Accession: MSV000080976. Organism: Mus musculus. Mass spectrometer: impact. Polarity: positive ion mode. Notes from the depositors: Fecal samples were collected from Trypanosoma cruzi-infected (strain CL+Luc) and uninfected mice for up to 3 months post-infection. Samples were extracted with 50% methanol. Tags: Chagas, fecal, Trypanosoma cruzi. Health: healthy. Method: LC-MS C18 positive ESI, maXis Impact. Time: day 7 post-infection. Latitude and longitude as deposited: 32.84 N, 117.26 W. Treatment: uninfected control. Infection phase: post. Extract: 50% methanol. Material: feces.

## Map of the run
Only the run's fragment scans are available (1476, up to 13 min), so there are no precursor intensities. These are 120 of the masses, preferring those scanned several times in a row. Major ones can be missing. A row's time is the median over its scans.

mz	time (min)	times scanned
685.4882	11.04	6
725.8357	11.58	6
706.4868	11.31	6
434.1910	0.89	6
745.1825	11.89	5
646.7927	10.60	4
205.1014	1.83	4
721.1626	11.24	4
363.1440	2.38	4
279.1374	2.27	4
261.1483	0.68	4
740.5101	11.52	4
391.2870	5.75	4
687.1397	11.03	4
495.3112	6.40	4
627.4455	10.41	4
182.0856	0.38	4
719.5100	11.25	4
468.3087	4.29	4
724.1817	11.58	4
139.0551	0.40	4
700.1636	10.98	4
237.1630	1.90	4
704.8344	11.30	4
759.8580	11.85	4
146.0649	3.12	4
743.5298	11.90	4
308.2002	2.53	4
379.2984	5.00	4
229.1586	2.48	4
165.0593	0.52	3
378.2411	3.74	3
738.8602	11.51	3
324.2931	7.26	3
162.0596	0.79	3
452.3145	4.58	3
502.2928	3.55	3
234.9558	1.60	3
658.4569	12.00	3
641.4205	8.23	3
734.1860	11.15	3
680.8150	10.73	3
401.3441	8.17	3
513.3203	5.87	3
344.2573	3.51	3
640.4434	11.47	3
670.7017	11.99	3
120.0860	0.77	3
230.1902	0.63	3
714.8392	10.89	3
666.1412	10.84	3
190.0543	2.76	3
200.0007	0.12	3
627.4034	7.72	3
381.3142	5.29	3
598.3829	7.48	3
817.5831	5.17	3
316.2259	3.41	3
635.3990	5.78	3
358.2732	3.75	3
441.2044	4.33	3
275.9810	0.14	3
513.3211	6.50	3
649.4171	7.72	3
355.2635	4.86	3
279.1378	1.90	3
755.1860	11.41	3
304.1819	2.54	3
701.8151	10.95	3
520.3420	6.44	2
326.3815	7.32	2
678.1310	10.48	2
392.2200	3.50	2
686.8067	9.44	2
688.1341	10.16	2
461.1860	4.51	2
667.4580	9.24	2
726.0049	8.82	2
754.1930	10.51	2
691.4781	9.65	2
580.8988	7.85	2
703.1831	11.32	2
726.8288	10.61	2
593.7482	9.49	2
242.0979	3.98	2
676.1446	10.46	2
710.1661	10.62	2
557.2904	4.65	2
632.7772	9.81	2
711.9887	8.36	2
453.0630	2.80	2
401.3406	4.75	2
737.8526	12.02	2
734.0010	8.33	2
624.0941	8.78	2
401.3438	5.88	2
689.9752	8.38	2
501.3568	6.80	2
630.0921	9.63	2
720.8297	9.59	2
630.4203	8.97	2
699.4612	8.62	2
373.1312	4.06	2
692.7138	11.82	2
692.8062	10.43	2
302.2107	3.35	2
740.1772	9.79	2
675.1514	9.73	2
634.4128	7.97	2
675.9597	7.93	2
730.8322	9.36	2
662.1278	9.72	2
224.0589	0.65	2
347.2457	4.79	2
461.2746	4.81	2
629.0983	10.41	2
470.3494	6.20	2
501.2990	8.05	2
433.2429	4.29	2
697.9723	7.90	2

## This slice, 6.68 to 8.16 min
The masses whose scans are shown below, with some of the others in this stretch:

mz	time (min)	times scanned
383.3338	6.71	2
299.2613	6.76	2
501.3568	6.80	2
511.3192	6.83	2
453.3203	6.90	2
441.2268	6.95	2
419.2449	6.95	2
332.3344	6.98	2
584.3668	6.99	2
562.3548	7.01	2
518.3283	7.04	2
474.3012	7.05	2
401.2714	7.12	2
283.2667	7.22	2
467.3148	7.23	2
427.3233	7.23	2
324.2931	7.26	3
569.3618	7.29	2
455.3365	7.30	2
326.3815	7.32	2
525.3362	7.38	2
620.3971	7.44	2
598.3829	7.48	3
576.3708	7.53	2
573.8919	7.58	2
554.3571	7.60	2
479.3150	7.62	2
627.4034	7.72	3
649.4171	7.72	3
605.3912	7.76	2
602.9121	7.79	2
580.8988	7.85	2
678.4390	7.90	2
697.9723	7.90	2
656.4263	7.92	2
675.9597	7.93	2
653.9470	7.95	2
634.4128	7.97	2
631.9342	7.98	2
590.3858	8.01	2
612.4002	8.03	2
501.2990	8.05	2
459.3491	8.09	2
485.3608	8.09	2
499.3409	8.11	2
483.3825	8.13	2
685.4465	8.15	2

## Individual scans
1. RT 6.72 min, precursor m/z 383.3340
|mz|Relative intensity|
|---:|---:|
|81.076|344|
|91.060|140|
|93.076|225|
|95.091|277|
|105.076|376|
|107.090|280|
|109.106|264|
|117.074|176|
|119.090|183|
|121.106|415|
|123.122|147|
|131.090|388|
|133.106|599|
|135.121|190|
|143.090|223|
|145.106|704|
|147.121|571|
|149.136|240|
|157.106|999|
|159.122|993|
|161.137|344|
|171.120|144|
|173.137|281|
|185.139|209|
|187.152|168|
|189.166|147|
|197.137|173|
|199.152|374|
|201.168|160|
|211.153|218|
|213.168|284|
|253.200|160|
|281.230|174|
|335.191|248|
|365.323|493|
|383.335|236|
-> The ion is C27H43O+. Much of the strong signal is not assigned to this ion.

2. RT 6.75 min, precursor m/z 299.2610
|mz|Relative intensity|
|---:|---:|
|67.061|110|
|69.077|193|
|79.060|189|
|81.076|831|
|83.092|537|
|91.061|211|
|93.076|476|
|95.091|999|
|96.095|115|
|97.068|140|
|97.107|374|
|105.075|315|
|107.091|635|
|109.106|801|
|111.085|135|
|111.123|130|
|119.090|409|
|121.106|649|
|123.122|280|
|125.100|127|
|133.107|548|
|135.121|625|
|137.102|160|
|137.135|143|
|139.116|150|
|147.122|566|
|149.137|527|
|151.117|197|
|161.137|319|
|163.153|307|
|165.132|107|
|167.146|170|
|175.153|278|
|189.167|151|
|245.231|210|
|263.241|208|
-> The ion is C18H35O3+. Another ion of the same compound would help confirm this. Much of the strong signal is not assigned to this ion.

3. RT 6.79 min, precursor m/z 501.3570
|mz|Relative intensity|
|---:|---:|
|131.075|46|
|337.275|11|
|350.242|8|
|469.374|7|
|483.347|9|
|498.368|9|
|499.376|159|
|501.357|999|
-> Tentative composition C29H50NaO5+. Another ion of the same compound would help confirm this.

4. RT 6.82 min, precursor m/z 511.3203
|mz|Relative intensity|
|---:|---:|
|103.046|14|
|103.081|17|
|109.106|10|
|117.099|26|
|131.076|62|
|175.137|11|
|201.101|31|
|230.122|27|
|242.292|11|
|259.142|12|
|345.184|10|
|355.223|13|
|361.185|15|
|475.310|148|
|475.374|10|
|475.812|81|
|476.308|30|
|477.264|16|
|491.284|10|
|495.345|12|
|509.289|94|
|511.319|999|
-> Tentative composition C26H49NaO6P+. Another ion of the same compound would help confirm this.

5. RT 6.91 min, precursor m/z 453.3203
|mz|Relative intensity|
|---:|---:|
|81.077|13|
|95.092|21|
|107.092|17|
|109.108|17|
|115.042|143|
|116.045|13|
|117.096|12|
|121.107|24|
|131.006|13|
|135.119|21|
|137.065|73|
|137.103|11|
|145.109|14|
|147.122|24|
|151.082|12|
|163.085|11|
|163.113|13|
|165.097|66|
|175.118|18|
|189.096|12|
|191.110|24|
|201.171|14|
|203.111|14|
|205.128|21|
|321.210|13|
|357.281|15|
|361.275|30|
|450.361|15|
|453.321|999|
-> The ion is C24H46NaO6+. This scan alone may not settle the call.

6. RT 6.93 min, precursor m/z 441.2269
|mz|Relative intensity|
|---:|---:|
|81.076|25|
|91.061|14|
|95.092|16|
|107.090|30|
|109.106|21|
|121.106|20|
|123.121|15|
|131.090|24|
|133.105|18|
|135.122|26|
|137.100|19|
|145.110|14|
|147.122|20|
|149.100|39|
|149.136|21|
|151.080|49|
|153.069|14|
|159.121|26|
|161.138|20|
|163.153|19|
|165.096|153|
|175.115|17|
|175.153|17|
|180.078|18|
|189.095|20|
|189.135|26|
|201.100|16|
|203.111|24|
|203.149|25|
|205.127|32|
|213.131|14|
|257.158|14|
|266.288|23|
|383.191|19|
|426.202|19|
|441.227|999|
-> The ion is C24H34NaO6+. This scan alone may not settle the call.

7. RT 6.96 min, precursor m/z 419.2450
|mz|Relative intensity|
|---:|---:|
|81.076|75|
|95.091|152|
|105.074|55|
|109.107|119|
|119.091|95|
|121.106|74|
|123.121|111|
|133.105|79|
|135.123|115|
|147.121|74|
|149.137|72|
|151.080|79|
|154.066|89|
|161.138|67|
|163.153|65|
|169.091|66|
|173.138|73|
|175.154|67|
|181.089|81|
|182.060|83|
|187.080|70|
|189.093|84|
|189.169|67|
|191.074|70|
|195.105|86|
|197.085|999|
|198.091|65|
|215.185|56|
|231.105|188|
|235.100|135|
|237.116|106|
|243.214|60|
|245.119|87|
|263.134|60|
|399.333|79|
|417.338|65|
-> Tentative composition C24H35O6+. This scan alone may not settle the call. Much of the strong signal is not assigned to this ion.

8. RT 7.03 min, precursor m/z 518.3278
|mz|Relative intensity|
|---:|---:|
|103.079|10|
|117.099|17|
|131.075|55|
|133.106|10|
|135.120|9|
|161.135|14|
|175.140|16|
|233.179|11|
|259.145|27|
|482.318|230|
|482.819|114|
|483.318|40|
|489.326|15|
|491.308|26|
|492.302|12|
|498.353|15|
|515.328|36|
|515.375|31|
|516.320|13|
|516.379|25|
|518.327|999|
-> Tentative composition C26H49NO7P+. This scan alone may not settle the call.

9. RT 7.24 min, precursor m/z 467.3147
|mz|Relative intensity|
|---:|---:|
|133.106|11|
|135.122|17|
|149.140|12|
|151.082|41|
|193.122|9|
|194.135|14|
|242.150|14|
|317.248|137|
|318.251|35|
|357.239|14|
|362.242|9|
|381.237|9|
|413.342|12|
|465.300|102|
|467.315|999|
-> Tentative composition C28H44NaO4+. This scan alone may not settle the call.

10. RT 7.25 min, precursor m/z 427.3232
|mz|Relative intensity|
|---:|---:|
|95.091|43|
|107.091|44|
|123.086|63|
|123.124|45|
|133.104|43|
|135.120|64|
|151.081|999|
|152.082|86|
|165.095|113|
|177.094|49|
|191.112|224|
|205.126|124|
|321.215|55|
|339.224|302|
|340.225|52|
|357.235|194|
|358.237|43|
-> Ion C28H43O3+, likely [M+H]+ of C28H42O3; structure open. Much of the strong signal is not assigned to this ion.

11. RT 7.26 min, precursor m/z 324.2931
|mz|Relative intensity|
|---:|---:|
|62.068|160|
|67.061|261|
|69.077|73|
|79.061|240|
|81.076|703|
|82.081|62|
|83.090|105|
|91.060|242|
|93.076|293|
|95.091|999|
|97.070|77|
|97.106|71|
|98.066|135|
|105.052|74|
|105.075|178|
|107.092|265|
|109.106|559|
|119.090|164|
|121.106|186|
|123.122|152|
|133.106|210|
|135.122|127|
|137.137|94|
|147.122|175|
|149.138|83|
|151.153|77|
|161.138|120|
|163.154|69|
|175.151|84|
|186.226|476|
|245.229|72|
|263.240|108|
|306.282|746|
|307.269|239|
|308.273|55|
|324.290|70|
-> The ion is C20H38NO2+. This scan alone may not settle the call. Much of the strong signal is not assigned to this ion.

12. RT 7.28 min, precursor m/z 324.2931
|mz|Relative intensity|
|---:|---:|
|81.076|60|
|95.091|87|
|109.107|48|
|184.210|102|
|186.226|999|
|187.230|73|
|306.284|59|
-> The ion is C20H38NO2+. Much of the strong signal is not assigned to this ion.

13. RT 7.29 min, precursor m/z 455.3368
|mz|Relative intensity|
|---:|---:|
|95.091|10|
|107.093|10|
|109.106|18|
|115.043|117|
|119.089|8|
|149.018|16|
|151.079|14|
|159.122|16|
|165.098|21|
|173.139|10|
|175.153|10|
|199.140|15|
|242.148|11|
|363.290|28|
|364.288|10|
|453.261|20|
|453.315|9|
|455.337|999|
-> Tentative composition C24H48NaO6+.

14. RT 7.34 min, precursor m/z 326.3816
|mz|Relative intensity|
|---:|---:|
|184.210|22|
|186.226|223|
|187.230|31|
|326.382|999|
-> The ion is C22H48N+. This scan alone may not settle the call.

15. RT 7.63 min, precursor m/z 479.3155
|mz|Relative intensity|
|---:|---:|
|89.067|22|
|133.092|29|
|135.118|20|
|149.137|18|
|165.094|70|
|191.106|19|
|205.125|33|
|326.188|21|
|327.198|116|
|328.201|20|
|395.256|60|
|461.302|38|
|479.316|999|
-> Ion C29H44NaO4+, likely [M+Na]+ of C29H44O4; structure open.
Peaks:
  479.316: C29H44NaO4+ precursor
  461.302: C29H42NaO3+ (loss of H2O)
  395.256: C24H36NaO3+ (loss of C5H8O)
  205.125: C13H17O2+
  135.118: C10H15+
Chance of each structure for C29H44O4 [M+Na]+:
  CC(C)=CC(O)C(O)C(C)=CCCC(C)=CCCC1(C)CCc2c(C)c(O)c(C)c(C)c2O1 (in silico): 0.08
  CC(=CCCC(C)=CCCC1(C)CCc2c(C)c(O)c(C)c(C)c2O1)CCC=C(CO)CO: 0.04
  other: 0.88

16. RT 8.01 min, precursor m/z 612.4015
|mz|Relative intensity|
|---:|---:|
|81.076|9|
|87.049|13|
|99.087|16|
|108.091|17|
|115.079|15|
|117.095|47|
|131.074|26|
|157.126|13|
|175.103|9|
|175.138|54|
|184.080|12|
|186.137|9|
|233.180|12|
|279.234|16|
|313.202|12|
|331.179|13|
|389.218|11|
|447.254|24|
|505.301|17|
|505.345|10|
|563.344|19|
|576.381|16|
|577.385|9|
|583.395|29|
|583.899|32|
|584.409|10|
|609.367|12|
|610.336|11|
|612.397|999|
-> Precursor loses CO to 584.409, 2 H2O to 576.381. No confident formula. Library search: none.

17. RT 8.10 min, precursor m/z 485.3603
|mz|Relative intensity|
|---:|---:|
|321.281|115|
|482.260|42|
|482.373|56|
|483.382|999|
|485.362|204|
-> Tentative composition C29H50NaO4+. Another ion of the same compound would help confirm this. Much of the strong signal is not assigned to this ion.

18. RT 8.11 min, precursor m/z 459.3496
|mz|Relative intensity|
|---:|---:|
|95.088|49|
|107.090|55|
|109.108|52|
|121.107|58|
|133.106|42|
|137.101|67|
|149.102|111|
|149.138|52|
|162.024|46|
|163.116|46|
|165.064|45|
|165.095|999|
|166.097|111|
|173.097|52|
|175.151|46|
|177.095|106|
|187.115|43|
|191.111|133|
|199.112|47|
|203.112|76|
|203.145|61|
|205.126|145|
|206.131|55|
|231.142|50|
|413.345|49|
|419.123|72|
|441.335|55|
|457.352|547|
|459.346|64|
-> The ion is C29H47O4+. This scan alone may not settle the call. Much of the strong signal is not assigned to this ion.

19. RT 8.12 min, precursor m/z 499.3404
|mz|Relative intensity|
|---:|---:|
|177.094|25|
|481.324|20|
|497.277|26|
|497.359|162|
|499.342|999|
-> Tentative composition C29H48NaO5+. This scan alone may not settle the call.

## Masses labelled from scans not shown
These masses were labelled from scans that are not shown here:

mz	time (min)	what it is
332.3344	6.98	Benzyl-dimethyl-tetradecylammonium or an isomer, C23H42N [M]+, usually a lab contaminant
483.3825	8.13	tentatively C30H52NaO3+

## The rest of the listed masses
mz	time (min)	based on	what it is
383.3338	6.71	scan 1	probably C27H43O+ (the spectrum may be mixed)
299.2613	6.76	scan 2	probably C18H35O3+ (the spectrum may be mixed)
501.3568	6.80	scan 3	tentatively C29H50NaO5+
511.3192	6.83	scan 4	tentatively C26H49NaO6P+
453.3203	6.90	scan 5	probably C24H46NaO6+
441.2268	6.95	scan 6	probably C24H34NaO6+
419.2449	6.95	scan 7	tentatively C24H35O6+ (the spectrum may be mixed)
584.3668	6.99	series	likely an ethoxylated polymer, in a series 44.026 Da apart in neutral mass
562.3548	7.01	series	likely an ethoxylated polymer, in a series 44.026 Da apart in neutral mass
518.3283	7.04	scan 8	tentatively C26H49NO7P+, in a PEG-type series, so probably a contaminant
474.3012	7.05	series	likely an ethoxylated polymer, in a series 44.026 Da apart in neutral mass
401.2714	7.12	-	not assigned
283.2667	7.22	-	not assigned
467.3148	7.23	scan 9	tentatively C28H44NaO4+
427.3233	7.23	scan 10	probably C28H42O3 [M+H]+ (the spectrum may be mixed)
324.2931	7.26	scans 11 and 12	probably C20H38NO2+ (the spectrum may be mixed)
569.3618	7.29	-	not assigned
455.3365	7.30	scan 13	tentatively C24H48NaO6+
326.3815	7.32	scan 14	probably C22H48N+
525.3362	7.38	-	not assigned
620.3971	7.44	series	likely an ethoxylated polymer, in a series 44.026 Da apart in neutral mass
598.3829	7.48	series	likely an ethoxylated polymer, in a series 44.026 Da apart in neutral mass
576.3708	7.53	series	likely an ethoxylated polymer, in a series 44.026 Da apart in neutral mass
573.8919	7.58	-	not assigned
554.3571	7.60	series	likely an ethoxylated polymer, in a series 44.026 Da apart in neutral mass
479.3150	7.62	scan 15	probably C29H44O4 [M+Na]+
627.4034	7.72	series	likely an ethoxylated polymer, in a series 44.026 Da apart in neutral mass
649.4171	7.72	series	likely an ethoxylated polymer, in a series 44.026 Da apart in neutral mass
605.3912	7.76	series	likely an ethoxylated polymer, in a series 44.026 Da apart in neutral mass
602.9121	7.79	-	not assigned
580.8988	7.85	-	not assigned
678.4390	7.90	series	likely an ethoxylated polymer, in a series 44.026 Da apart in neutral mass
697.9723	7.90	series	likely an ethoxylated polymer, in a series 44.026 Da apart in neutral mass
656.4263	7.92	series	likely an ethoxylated polymer, in a series 44.026 Da apart in neutral mass
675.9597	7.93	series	likely an ethoxylated polymer, in a series 44.026 Da apart in neutral mass
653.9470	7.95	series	likely an ethoxylated polymer, in a series 44.026 Da apart in neutral mass
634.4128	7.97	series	likely an ethoxylated polymer, in a series 44.026 Da apart in neutral mass
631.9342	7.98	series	likely an ethoxylated polymer, in a series 44.026 Da apart in neutral mass
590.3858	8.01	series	likely an ethoxylated polymer, in a series 44.026 Da apart in neutral mass
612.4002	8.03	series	likely an ethoxylated polymer, in a series 44.026 Da apart in neutral mass
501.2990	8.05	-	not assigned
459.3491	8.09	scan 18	probably C29H47O4+ (the spectrum may be mixed)
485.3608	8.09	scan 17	tentatively C29H50NaO4+ (the spectrum may be mixed)
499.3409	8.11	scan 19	tentatively C29H48NaO5+
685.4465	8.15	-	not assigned